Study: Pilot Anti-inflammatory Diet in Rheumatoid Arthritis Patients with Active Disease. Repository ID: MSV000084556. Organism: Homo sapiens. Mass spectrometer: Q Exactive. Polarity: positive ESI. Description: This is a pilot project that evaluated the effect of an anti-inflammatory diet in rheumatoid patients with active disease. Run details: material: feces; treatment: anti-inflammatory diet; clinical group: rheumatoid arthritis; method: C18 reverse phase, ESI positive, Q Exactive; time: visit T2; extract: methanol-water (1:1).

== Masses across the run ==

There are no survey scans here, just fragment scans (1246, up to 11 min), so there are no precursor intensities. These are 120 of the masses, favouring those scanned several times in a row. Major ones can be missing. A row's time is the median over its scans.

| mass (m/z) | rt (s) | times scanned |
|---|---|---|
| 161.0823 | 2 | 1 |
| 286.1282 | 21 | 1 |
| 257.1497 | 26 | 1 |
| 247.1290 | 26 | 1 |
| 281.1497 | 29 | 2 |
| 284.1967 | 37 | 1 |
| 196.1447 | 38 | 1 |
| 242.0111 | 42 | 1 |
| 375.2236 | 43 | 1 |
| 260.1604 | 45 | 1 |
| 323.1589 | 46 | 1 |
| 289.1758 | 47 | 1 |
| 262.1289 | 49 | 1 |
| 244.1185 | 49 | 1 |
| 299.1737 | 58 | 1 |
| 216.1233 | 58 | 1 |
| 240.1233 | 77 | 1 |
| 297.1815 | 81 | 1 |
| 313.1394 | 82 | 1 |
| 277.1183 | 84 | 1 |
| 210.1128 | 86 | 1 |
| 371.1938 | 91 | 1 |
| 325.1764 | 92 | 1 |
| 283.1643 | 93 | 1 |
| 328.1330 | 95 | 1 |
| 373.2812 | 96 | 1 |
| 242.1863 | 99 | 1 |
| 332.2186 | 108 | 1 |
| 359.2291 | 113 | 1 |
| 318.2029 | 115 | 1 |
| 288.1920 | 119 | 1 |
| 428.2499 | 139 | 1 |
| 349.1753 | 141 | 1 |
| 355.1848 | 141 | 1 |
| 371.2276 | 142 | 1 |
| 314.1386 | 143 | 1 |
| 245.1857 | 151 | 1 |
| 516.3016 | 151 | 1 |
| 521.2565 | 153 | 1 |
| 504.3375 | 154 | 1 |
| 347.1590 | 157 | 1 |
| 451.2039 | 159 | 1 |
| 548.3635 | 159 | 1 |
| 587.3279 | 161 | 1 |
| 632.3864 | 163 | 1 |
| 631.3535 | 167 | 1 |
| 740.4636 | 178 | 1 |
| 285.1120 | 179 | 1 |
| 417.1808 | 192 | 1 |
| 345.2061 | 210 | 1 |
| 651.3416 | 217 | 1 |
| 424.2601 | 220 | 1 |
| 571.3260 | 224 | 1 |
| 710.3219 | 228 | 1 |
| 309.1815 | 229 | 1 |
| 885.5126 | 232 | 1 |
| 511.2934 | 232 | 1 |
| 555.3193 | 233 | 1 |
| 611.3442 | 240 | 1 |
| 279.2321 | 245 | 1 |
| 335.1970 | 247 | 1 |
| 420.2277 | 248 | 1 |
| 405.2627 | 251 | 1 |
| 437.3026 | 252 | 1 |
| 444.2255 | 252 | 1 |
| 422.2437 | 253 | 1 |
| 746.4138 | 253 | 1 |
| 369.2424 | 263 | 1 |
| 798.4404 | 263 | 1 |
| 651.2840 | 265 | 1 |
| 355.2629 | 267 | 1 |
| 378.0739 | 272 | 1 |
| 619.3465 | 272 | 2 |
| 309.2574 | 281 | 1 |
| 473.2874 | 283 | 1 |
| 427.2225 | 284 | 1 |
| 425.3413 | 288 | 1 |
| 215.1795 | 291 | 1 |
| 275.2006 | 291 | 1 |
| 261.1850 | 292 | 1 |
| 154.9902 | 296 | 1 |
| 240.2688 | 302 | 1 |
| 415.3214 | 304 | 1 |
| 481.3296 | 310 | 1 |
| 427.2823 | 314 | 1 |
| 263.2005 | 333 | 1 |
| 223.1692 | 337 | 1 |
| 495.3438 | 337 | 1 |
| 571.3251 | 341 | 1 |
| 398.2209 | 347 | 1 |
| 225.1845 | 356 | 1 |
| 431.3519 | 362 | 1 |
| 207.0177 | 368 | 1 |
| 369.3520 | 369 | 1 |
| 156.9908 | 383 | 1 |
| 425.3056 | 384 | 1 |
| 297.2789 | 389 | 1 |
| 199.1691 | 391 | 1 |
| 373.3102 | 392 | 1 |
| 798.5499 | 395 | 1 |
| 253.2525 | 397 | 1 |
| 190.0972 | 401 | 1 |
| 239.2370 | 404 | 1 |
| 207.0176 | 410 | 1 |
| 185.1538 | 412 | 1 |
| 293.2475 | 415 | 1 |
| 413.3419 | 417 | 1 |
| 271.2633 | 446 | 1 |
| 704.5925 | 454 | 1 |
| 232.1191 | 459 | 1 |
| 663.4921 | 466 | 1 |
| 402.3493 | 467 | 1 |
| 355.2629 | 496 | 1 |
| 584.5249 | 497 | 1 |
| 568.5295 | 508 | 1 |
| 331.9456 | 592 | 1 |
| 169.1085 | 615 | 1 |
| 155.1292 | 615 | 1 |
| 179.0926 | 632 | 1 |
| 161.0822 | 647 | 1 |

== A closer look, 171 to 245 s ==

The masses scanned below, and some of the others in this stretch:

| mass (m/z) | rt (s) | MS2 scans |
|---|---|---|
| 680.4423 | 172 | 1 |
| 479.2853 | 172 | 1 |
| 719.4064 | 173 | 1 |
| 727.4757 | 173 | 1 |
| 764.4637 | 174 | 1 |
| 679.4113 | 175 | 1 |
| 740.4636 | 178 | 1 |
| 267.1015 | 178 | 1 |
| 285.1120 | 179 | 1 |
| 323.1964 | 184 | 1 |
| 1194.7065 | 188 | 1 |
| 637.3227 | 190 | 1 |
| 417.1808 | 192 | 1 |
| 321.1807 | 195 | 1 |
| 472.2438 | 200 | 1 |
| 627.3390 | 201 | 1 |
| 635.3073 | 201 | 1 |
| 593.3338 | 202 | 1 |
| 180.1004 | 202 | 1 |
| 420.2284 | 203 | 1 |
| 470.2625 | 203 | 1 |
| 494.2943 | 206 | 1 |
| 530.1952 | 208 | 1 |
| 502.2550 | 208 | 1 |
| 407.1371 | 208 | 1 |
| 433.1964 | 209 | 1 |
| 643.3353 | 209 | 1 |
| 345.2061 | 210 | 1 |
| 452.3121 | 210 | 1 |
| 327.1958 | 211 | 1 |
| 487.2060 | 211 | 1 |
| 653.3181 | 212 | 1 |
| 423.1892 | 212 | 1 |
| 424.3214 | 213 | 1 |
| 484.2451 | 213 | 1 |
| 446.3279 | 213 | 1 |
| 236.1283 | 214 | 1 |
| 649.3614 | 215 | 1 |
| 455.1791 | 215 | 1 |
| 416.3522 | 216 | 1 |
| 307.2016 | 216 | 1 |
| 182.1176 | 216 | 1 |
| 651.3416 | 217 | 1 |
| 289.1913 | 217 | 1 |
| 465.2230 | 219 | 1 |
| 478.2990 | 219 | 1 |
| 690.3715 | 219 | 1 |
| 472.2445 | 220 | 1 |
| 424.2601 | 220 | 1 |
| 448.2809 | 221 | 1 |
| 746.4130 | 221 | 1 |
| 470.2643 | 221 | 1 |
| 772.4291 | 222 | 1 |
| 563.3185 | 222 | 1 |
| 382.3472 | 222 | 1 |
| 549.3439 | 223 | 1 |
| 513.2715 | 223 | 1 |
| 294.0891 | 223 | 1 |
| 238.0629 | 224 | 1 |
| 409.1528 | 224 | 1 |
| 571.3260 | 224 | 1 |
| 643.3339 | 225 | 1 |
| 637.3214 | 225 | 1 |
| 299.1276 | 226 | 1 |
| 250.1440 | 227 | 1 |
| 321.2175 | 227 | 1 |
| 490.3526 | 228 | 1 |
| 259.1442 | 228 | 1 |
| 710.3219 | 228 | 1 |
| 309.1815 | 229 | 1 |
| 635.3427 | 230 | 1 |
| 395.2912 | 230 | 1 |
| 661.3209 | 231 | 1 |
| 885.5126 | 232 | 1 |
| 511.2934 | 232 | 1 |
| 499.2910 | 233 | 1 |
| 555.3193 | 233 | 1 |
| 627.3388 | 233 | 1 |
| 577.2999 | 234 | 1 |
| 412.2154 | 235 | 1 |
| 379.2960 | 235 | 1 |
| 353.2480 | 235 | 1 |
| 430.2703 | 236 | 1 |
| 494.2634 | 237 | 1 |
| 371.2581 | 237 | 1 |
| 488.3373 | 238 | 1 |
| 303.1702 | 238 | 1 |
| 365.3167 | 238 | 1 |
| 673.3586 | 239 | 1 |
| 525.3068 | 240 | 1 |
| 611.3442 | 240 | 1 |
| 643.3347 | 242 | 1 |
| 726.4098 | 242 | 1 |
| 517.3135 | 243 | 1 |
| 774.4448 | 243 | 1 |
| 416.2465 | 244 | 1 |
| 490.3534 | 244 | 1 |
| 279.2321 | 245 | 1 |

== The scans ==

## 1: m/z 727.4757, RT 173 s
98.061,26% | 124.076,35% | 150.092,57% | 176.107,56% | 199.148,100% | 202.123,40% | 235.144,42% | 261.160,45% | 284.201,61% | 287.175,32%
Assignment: Low-mass fragments fit 150.092 C9H12NO+, 124.076 C7H10NO+, 98.061 C5H8NO+. Candidate ion formulas, none certain: C38H67N2O11+ 0.11.

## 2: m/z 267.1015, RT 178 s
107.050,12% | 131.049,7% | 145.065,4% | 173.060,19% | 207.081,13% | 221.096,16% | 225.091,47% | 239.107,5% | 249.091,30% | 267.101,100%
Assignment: Composition C17H15O3+; not identified further.
Peaks: 267.101: C17H15O3+ (precursor) | 249.091: C17H13O2+ (loss of H2O) | 239.107: C16H15O2+ (loss of CO) | 225.091: C15H13O2+ (loss of C2H2O) | 221.096: C16H13O+ (loss of CH2O2) | 207.081: C15H11O+ (loss of C2H4O2) | 173.060: C11H9O2+ (loss of C6H6O) | 145.065: C10H9O+ | 131.049: C9H7O+ | 107.050: C7H7O+

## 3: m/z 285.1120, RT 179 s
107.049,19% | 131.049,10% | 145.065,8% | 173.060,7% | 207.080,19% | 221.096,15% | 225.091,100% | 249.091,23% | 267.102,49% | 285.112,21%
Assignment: Likely formula C17H16O4 ([M+H]+, ion C17H17O4+).
Peaks: 285.112: C17H17O4+ (precursor) | 267.102: C17H15O3+ (loss of H2O) | 249.091: C17H13O2+ (loss of 2 H2O) | 225.091: C15H13O2+ (loss of C2H4O2) | 221.096: C16H13O+ (loss of CH2O2 + H2O) | 207.080: C15H11O+ (loss of C2H6O3) | 173.060: C11H9O2+ | 145.065: C10H9O+ | 131.049: C9H7O+ | 107.049: C7H7O+

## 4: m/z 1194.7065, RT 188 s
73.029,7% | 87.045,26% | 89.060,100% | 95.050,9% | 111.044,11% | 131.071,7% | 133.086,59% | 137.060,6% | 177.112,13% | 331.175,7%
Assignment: Low-mass fragments fit 133.086 C6H13O3+, 131.071 C6H11O3+, 111.044 C6H7O2+, 95.050 C6H7O+, 89.060 C4H9O2+, 87.045 C4H7O2+, 73.029 C3H5O2+. Commonly read as 133.086 (polyethylene glycol unit), 89.060 (polyethylene glycol unit), though other structures fit.

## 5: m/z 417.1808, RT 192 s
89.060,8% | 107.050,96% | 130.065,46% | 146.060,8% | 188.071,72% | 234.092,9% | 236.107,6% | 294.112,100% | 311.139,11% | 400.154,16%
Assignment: Likely formula C25H24N2O4 ([M+H]+, ion C25H25N2O4+).
Peaks: 400.154: C25H22NO4+ (loss of NH3) | 311.139: C18H19N2O3+ | 294.112: C18H16NO3+ | 236.107: C16H14NO+ | 234.092: C16H12NO+ | 188.071: C11H10NO2+ | 146.060: C9H8NO+ | 130.065: C9H8N+ | 107.050: C7H7O+

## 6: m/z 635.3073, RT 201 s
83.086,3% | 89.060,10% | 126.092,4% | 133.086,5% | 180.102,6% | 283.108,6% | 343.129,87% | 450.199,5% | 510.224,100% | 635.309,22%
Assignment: Likely formula C34H42N4O8 ([M+H]+, ion C34H43N4O8+). Likely class: Tetrapyrroles and derivatives.
Peaks: 635.309: C34H43N4O8+ (precursor) | 510.224: C27H32N3O7+ | 343.129: C18H19N2O5+ | 283.108: C16H15N2O3+ | 180.102: C10H14NO2+ | 126.092: C7H12NO+

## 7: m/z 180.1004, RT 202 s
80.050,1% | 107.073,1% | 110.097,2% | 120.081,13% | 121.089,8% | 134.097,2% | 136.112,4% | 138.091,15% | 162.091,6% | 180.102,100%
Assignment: Low-mass fragments fit 138.091 C8H12NO+, 136.112 C9H14N+, 134.097 C9H12N+, 120.081 C8H10N+, 110.097 C7H12N+. Commonly read as 120.081 (phenylalanine immonium), though other structures fit.

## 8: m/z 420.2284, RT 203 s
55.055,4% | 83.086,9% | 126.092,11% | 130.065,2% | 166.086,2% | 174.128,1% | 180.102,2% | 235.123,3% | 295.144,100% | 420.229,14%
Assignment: Best ion formula, uncertain: C25H30N3O3+.
Peaks: 420.229: C25H30N3O3+ (precursor) | 295.144: C18H19N2O2+ | 126.092: C7H12NO+ | 83.086: C6H11+

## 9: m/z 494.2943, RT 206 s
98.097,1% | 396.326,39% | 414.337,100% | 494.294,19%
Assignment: Likely formula C27H43NO5S ([M+H]+, ion C27H44NO5S+).
Peaks: 494.294: C27H44NO5S+ (precursor) | 414.337: C27H44NO2+ (loss of SO3) | 396.326: C27H42NO+ (loss of H2O4S)
Ranked candidates for C27H43NO5S [M+H]+: CC1CCC2C(C)C3CCC4C(CC5C4CC(=O)C4CC(OS(=O)(=O)O)CCC45C)C3CN2C1 (in silico) 0.10 | CC1CCC2C(C)C3CCC4C(CC5C4CC(OS(=O)(=O)O)C4CC(=O)CCC45C)C3CN2C1 (in silico) 0.03 | none of these 0.87

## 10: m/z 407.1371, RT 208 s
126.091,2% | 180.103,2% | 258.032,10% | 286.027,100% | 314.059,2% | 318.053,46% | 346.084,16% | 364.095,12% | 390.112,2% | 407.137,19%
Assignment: Neutral formula C20H23ClN2O5 ([M+H]+); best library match Amlodipine metabolite M9, SMILES CCOC(=O)c1c(COCCN)nc(C)c(C(=O)OC)c1-c1ccccc1Cl.
Peaks: 407.137: C20H24ClN2O5+ (precursor) | 390.112: C20H21ClNO5+ (loss of NH3) | 364.095: C18H19ClNO5+ (loss of C2H5N) | 346.084: C18H17ClNO4+ (piece *Cc1nc(C)c(C(=O)OC)c(-c2ccccc2Cl)c1C(=O)OCC) | 318.053: C16H13ClNO4+ (loss of C4H11NO)

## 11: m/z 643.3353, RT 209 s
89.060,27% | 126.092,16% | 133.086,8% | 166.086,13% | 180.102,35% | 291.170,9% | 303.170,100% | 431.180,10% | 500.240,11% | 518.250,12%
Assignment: Likely formula C33H46N4O9 ([M+H]+, ion C33H47N4O9+).
Peaks: 518.250: C26H36N3O8+ | 500.240: C26H34N3O7+ | 303.170: C17H23N2O3+ | 291.170: C16H23N2O3+ | 180.102: C10H14NO2+ | 166.086: C9H12NO2+ | 126.092: C7H12NO+

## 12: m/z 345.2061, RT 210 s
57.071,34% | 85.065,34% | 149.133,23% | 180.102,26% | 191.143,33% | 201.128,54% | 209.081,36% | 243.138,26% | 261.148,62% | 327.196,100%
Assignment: Composition C21H29O4+; not identified further.
Peaks: 327.196: C21H27O3+ (loss of H2O) | 261.148: C16H21O3+ (loss of C5H8O) | 243.138: C16H19O2+ | 209.081: C11H13O4+ | 201.128: C14H17O+ | 191.143: C13H19O+ | 149.133: C11H17+ | 85.065: C5H9O+ | 57.071: C4H9+

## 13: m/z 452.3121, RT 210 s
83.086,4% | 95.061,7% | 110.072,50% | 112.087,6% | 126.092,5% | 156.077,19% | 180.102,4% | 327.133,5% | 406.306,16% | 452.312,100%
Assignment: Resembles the [M+H]+ spectrum of FA 14:1 amide of histidine (m/z 364.2595); the precursor differs by +C4H8O2. Likely C24H41N3O5, observed as [M+H]+. The formula is firmer than the structure.
Peaks: 452.312: C24H42N3O5+ (precursor) | 406.306: C23H40N3O3+ (loss of CH2O2) | 156.077: C6H10N3O2+ | 110.072: C5H8N3+ | 95.061: C5H7N2+

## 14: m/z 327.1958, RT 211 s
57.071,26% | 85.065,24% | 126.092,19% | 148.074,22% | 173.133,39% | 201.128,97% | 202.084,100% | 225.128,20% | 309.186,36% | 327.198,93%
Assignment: Precursor loses H2O to 309.186. Low-mass fragments fit 173.133 C13H17+, 126.092 C7H12NO+, 85.065 C5H9O+.

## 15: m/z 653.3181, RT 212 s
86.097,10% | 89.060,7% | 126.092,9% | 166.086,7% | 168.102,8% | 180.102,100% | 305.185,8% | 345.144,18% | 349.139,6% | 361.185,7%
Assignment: Low-mass fragments fit 168.102 C9H14NO2+, 126.092 C7H12NO+, 89.060 C4H9O2+, 86.097 C5H12N+.

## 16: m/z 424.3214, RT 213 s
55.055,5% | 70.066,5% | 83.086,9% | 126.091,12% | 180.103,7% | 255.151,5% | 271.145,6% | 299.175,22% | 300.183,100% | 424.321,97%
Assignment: Low-mass fragments fit 126.091 C7H12NO+, 83.086 C6H11+.

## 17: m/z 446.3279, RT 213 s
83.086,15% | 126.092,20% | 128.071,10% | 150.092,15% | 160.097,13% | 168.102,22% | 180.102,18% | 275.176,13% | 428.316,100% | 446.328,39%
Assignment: Best ion formula, uncertain: C27H44NO4+.
Peaks: 446.328: C27H44NO4+ (precursor) | 428.316: C27H42NO3+ (loss of H2O) | 180.102: C10H14NO2+ | 168.102: C9H14NO2+ | 160.097: C7H14NO3+ | 150.092: C9H12NO+ | 128.071: C6H10NO2+ | 126.092: C7H12NO+ | 83.086: C6H11+

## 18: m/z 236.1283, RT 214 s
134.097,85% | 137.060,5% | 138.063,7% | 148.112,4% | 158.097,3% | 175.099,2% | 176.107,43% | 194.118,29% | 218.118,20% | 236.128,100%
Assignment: Composition C13H18NO3+; not identified further.
Peaks: 236.128: C13H18NO3+ (precursor) | 218.118: C13H16NO2+ (loss of H2O) | 194.118: C11H16NO2+ (loss of C2H2O) | 176.107: C11H14NO+ (loss of C2H4O2) | 158.097: C11H12N+ (loss of C2H6O3) | 148.112: C10H14N+ (loss of C3H4O3) | 137.060: C8H9O2+ (loss of C5H9NO) | 134.097: C9H12N+

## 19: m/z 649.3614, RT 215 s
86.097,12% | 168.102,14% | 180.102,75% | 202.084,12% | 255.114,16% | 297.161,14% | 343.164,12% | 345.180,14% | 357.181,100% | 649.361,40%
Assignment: Low-mass fragments fit 86.097 C5H12N+.

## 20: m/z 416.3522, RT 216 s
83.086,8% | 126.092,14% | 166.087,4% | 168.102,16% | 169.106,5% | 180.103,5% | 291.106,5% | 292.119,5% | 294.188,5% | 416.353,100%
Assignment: Composition C27H46NO2+; not identified further.
Peaks: 416.353: C27H46NO2+ (precursor) | 180.103: C10H14NO2+ | 168.102: C9H14NO2+ | 166.087: C9H12NO2+ | 126.092: C7H12NO+ | 83.086: C6H11+

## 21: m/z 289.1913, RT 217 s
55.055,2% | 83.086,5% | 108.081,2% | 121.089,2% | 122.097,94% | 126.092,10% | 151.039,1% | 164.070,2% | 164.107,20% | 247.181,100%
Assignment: Composition C17H25N2O2+; not identified further.
Peaks: 247.181: C15H23N2O+ (loss of C2H2O) | 164.107: C10H14NO+ | 126.092: C7H12NO+ | 122.097: C8H12N+ | 83.086: C6H11+

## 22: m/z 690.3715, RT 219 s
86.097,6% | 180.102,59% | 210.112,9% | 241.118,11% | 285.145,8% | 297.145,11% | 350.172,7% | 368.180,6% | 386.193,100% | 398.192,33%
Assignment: Low-mass fragments fit 86.097 C5H12N+.

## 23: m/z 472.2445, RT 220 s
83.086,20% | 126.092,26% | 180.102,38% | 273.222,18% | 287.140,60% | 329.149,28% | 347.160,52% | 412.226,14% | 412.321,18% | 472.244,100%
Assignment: Best ion formula, uncertain: C25H34N3O6+.
Peaks: 472.244: C25H34N3O6+ (precursor) | 347.160: C18H23N2O5+ | 329.149: C18H21N2O4+ | 287.140: C16H19N2O3+ | 273.222: C19H29O+ | 180.102: C10H14NO2+ | 126.092: C7H12NO+ | 83.086: C6H11+

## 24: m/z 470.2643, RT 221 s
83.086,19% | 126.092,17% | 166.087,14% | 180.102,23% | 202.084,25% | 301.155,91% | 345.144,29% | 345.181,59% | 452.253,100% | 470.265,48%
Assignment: Best ion formula, uncertain: C26H36N3O5+. This scan alone may not settle the call.
Peaks: 470.265: C26H36N3O5+ (precursor) | 345.181: C19H25N2O4+ | 301.155: C17H21N2O3+ | 180.102: C10H14NO2+ | 166.087: C9H12NO2+ | 126.092: C7H12NO+ | 83.086: C6H11+

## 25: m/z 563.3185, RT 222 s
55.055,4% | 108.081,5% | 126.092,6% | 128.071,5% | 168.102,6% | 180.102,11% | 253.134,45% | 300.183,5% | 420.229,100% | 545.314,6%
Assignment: Low-mass fragments fit 126.092 C7H12NO+.

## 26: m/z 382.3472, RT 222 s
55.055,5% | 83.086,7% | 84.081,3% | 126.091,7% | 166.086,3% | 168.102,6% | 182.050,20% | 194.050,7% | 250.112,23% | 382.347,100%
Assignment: Low-mass fragments fit 126.091 C7H12NO+, 84.081 C5H10N+, 83.086 C6H11+, 55.055 C4H7+.

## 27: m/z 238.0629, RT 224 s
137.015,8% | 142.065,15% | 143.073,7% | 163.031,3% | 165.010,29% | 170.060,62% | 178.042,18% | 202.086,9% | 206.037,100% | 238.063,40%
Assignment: Composition C12H13ClNO2+; not identified further.
Peaks: 238.063: C12H13ClNO2+ (precursor) | 206.037: C11H9ClNO+ (loss of CH4O) | 202.086: C12H12NO2+ (loss of HCl) | 178.042: C10H9ClN+ (loss of C2H4O2) | 170.060: C11H8NO+ | 165.010: C9H6ClO+ (loss of C3H7NO) | 142.065: C10H8N+ (loss of C2H5ClO2) | 137.015: C8H6Cl+

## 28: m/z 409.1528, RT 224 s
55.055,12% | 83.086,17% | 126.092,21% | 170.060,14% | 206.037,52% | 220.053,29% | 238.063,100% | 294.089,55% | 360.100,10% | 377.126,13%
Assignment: Formula C20H25ClN2O5, ion [M+H]+. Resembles amlodipine (CCOC(=O)C1=C(COCCN)NC(C)=C(C(=O)OC)C1c1ccccc1Cl) but not peak for peak; possibly an isomer.
Peaks: 377.126: C19H22ClN2O4+ (loss of CH4O) | 360.100: C19H19ClNO4+ | 294.089: C15H17ClNO3+ | 238.063: C12H13ClNO2+ | 220.053: C12H11ClNO+ | 206.037: C11H9ClNO+ | 170.060: C11H8NO+

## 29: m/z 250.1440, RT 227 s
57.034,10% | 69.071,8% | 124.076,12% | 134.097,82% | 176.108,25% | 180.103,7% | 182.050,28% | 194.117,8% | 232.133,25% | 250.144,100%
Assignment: Composition C14H20NO3+; not identified further.
Peaks: 250.144: C14H20NO3+ (precursor) | 232.133: C14H18NO2+ (loss of H2O) | 194.117: C11H16NO2+ (loss of C3H4O) | 180.103: C10H14NO2+ (loss of C4H6O) | 176.108: C11H14NO+ (loss of C3H6O2) | 134.097: C9H12N+ | 124.076: C7H10NO+ | 69.071: C5H9+ | 57.034: C3H5O+

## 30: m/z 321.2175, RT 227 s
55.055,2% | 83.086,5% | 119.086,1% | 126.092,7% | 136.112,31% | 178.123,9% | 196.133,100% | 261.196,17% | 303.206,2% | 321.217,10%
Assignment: Best ion formula, uncertain: C18H29N2O3+.
Peaks: 321.217: C18H29N2O3+ (precursor) | 261.196: C16H25N2O+ (loss of C2H4O2) | 196.133: C11H18NO2+ | 178.123: C11H16NO+ | 136.112: C9H14N+ | 126.092: C7H12NO+ | 83.086: C6H11+

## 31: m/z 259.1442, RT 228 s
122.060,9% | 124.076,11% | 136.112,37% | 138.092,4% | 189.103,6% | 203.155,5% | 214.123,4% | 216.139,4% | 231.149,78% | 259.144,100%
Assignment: Likely formula C15H18N2O2 ([M+H]+, ion C15H19N2O2+).
Peaks: 259.144: C15H19N2O2+ (precursor) | 231.149: C14H19N2O+ (loss of CO) | 216.139: C14H18NO+ (loss of HNCO) | 214.123: C14H16NO+ (loss of CH3NO) | 203.155: C13H19N2+ (loss of C2O2) | 189.103: C11H13N2O+ (loss of C4H6O) | 138.092: C8H12NO+ | 136.112: C9H14N+ | 124.076: C7H10NO+ | 122.060: C7H8NO+
Ranked candidates for C15H18N2O2 [M+H]+: CCC1=C(C)C(=O)NC1=Cc1[nH]c(C=O)c(C)c1C 0.33 | none of these 0.67

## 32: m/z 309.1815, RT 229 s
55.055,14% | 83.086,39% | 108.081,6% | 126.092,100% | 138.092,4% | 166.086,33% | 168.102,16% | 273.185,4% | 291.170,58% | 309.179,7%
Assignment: Ion C16H25N2O4+; neutral C16H24N2O4, RDBE 6; structure open.
Peaks: 309.179: C16H25N2O4+ (precursor) | 291.170: C16H23N2O3+ (loss of H2O) | 168.102: C9H14NO2+ | 166.086: C9H12NO2+ | 138.092: C8H12NO+ | 126.092: C7H12NO+ | 108.081: C7H10N+ | 83.086: C6H11+ | 55.055: C4H7+

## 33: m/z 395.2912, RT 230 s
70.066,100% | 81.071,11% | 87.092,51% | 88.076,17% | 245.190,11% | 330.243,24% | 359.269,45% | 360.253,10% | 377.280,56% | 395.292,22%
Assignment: Likely formula C22H38N2O4 ([M+H]+, ion C22H39N2O4+).
Peaks: 395.292: C22H39N2O4+ (precursor) | 377.280: C22H37N2O3+ (loss of H2O) | 360.253: C22H34NO3+ (loss of H2O + NH3) | 359.269: C22H35N2O2+ (loss of 2 H2O) | 330.243: C21H32NO2+ | 245.190: C17H25O+ | 88.076: C4H10NO+ | 87.092: C4H11N2+ | 81.071: C6H9+ | 70.066: C4H8N+

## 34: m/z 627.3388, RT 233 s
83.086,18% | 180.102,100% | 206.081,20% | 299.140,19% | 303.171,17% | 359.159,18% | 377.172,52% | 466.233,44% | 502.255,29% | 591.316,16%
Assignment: Likely formula C33H46N4O8 ([M+H]+, ion C33H47N4O8+). Likely class: Tetrapyrroles and derivatives.
Peaks: 502.255: C26H36N3O7+ | 466.233: C23H34N2O8+• | 377.172: C19H25N2O6+ | 359.159: C16H25NO8+• | 303.171: C17H23N2O3+ | 299.140: C17H19N2O3+ | 206.081: C11H12NO3+ | 180.102: C10H14NO2+ | 83.086: C6H11+

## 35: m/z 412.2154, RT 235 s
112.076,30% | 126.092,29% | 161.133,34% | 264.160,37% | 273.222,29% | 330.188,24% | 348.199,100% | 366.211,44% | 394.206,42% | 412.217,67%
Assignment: Likely formula C21H33NO5S ([M+H]+, ion C21H34NO5S+).
Peaks: 412.217: C21H34NO5S+ (precursor) | 394.206: C21H32NO4S+ (loss of H2O) | 366.211: C20H32NO3S+ (loss of CH2O2) | 348.199: C20H30NO2S+ (loss of CH2O2 + H2O) | 273.222: C19H29O+ | 264.160: C15H22NO3+ | 161.133: C12H17+ | 126.092: C7H12NO+ | 112.076: C6H10NO+

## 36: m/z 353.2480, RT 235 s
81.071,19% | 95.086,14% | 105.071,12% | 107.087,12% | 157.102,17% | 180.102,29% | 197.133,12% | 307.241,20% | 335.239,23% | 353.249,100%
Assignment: Best ion formula, uncertain: C24H33O2+.
Peaks: 353.249: C24H33O2+ (precursor) | 335.239: C24H31O+ (loss of H2O) | 197.133: C15H17+ | 157.102: C12H13+ | 107.087: C8H11+ | 105.071: C8H9+ | 95.086: C7H11+ | 81.071: C6H9+

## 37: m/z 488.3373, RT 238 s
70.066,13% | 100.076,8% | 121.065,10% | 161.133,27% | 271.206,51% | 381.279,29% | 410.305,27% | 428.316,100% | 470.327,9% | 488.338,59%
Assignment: Composition C29H46NO5+; not identified further. Likely class: Steroids and steroid derivatives.
Peaks: 488.338: C29H46NO5+ (precursor) | 470.327: C29H44NO4+ (loss of H2O) | 428.316: C27H42NO3+ (loss of C2H4O2) | 410.305: C27H40NO2+ (loss of C2H6O3) | 381.279: C26H37O2+ | 271.206: C19H27O+ | 161.133: C12H17+ | 121.065: C8H9O+ | 100.076: C5H10NO+ | 70.066: C4H8N+

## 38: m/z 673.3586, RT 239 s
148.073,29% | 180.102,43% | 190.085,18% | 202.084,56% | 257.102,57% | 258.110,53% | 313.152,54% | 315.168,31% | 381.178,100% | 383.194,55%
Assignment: Unassigned.

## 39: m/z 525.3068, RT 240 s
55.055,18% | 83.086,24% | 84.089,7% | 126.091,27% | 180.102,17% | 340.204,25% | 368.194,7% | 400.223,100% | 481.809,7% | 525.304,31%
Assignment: Low-mass fragments fit 126.091 C7H12NO+, 83.086 C6H11+.

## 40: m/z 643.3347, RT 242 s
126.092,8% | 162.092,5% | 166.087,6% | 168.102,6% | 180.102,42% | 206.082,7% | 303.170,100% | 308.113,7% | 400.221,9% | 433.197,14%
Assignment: Likely formula C33H46N4O9 ([M+H]+, ion C33H47N4O9+). This scan alone may not settle the call.
Peaks: 433.197: C22H29N2O7+ | 308.113: C15H18NO6+ | 303.170: C17H23N2O3+ | 206.082: C11H12NO3+ | 180.102: C10H14NO2+ | 168.102: C9H14NO2+ | 166.087: C9H12NO2+ | 162.092: C10H12NO+ | 126.092: C7H12NO+

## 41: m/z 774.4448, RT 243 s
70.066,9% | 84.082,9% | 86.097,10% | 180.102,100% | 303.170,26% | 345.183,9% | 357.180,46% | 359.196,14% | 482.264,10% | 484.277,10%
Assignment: Low-mass fragments fit 86.097 C5H12N+, 84.082 C5H10N+, 70.066 C4H8N+.

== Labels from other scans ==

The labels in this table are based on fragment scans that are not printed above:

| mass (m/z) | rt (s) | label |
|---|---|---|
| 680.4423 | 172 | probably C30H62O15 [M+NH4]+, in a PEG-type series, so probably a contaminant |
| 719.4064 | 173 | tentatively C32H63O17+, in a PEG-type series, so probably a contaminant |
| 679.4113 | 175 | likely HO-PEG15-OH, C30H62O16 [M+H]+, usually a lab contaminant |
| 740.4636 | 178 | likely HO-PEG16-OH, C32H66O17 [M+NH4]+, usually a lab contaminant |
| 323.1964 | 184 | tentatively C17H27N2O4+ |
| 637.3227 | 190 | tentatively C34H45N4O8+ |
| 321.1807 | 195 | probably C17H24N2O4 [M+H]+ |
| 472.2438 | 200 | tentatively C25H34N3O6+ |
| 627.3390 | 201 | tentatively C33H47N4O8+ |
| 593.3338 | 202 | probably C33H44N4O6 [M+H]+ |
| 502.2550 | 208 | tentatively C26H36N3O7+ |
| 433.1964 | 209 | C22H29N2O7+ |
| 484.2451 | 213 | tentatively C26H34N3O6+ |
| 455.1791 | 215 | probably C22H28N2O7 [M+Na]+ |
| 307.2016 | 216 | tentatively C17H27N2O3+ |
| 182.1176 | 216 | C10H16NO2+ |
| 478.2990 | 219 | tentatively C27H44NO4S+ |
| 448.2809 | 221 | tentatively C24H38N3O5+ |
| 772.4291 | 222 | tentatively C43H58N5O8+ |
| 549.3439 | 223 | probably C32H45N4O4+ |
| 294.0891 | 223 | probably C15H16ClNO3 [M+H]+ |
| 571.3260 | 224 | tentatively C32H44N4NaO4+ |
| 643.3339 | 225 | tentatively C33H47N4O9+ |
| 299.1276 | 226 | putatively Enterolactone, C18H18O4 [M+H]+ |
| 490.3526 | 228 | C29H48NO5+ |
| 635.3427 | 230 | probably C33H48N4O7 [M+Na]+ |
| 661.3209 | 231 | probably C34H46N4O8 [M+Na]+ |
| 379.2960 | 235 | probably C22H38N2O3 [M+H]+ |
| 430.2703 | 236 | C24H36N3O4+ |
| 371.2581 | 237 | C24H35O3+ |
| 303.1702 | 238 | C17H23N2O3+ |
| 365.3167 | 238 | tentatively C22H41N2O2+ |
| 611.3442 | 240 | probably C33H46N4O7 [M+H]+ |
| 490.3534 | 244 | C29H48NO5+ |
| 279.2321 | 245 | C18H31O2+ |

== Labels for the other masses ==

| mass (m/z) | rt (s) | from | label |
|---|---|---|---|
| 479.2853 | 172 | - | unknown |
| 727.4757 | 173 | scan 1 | unknown |
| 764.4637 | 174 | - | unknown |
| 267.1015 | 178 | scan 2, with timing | probably [M+H-H2O]+ of the molecule that gives 285.1120 (C17H16O4) |
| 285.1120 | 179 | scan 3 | probably C17H16O4 [M+H]+ |
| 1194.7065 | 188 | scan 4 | unknown |
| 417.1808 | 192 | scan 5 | probably C25H24N2O4 [M+H]+ |
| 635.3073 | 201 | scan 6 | probably C34H42N4O8 [M+H]+ |
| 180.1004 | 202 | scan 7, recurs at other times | unknown (perhaps background, or a peak's tail) |
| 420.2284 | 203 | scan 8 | tentatively C25H30N3O3+ |
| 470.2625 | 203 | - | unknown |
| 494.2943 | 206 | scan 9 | probably C27H43NO5S [M+H]+ |
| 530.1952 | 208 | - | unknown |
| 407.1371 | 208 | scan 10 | putatively Amlodipine metabolite M9, C20H23ClN2O5 [M+H]+ |
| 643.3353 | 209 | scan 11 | probably C33H46N4O9 [M+H]+ |
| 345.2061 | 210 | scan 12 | C21H29O4+ |
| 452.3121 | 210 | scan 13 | probably C24H41N3O5 [M+H]+ |
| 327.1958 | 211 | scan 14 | unknown |
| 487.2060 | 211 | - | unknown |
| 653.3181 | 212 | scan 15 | unknown |
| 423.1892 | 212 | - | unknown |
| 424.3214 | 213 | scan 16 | unknown |
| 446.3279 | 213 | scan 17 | tentatively C27H44NO4+ |
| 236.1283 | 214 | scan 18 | C13H18NO3+ |
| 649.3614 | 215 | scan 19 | unknown |
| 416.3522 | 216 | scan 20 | C27H46NO2+ |
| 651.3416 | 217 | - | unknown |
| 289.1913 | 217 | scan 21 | C17H25N2O2+ |
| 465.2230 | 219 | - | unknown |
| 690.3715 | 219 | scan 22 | unknown |
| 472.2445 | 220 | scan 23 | tentatively C25H34N3O6+ |
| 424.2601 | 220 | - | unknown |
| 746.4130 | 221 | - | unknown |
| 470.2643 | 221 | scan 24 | tentatively C26H36N3O5+ |
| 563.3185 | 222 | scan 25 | unknown |
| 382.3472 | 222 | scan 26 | unknown |
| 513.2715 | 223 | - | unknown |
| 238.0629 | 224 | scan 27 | C12H13ClNO2+ |
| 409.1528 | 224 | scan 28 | tentatively amlodipine or an isomer, C20H25ClN2O5 [M+H]+ |
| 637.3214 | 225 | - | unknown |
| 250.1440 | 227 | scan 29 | C14H20NO3+ |
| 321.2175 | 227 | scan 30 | tentatively C18H29N2O3+ |
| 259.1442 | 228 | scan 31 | probably C15H18N2O2 [M+H]+ |
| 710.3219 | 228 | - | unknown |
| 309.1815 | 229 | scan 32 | C16H25N2O4+ |
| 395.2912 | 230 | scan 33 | probably C22H38N2O4 [M+H]+ |
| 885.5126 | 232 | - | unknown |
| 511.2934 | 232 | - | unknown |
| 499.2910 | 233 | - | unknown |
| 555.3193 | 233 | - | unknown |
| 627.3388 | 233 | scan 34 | probably C33H46N4O8 [M+H]+ |
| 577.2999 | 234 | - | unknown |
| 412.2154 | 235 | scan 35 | probably C21H33NO5S [M+H]+ |
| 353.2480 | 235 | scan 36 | tentatively C24H33O2+ |
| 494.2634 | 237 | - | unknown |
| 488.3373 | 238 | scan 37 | C29H46NO5+ |
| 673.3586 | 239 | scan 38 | unknown |
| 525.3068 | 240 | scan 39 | unknown |
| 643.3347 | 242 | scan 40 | probably C33H46N4O9 [M+H]+ |
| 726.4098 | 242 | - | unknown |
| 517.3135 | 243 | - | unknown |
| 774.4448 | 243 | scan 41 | unknown |
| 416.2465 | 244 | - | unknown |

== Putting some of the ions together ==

- At 179 s, 2 masses probably come from one molecule, C17H16O4: 285.1120 [M+H]+ and 267.1015 [M+H-H2O]+.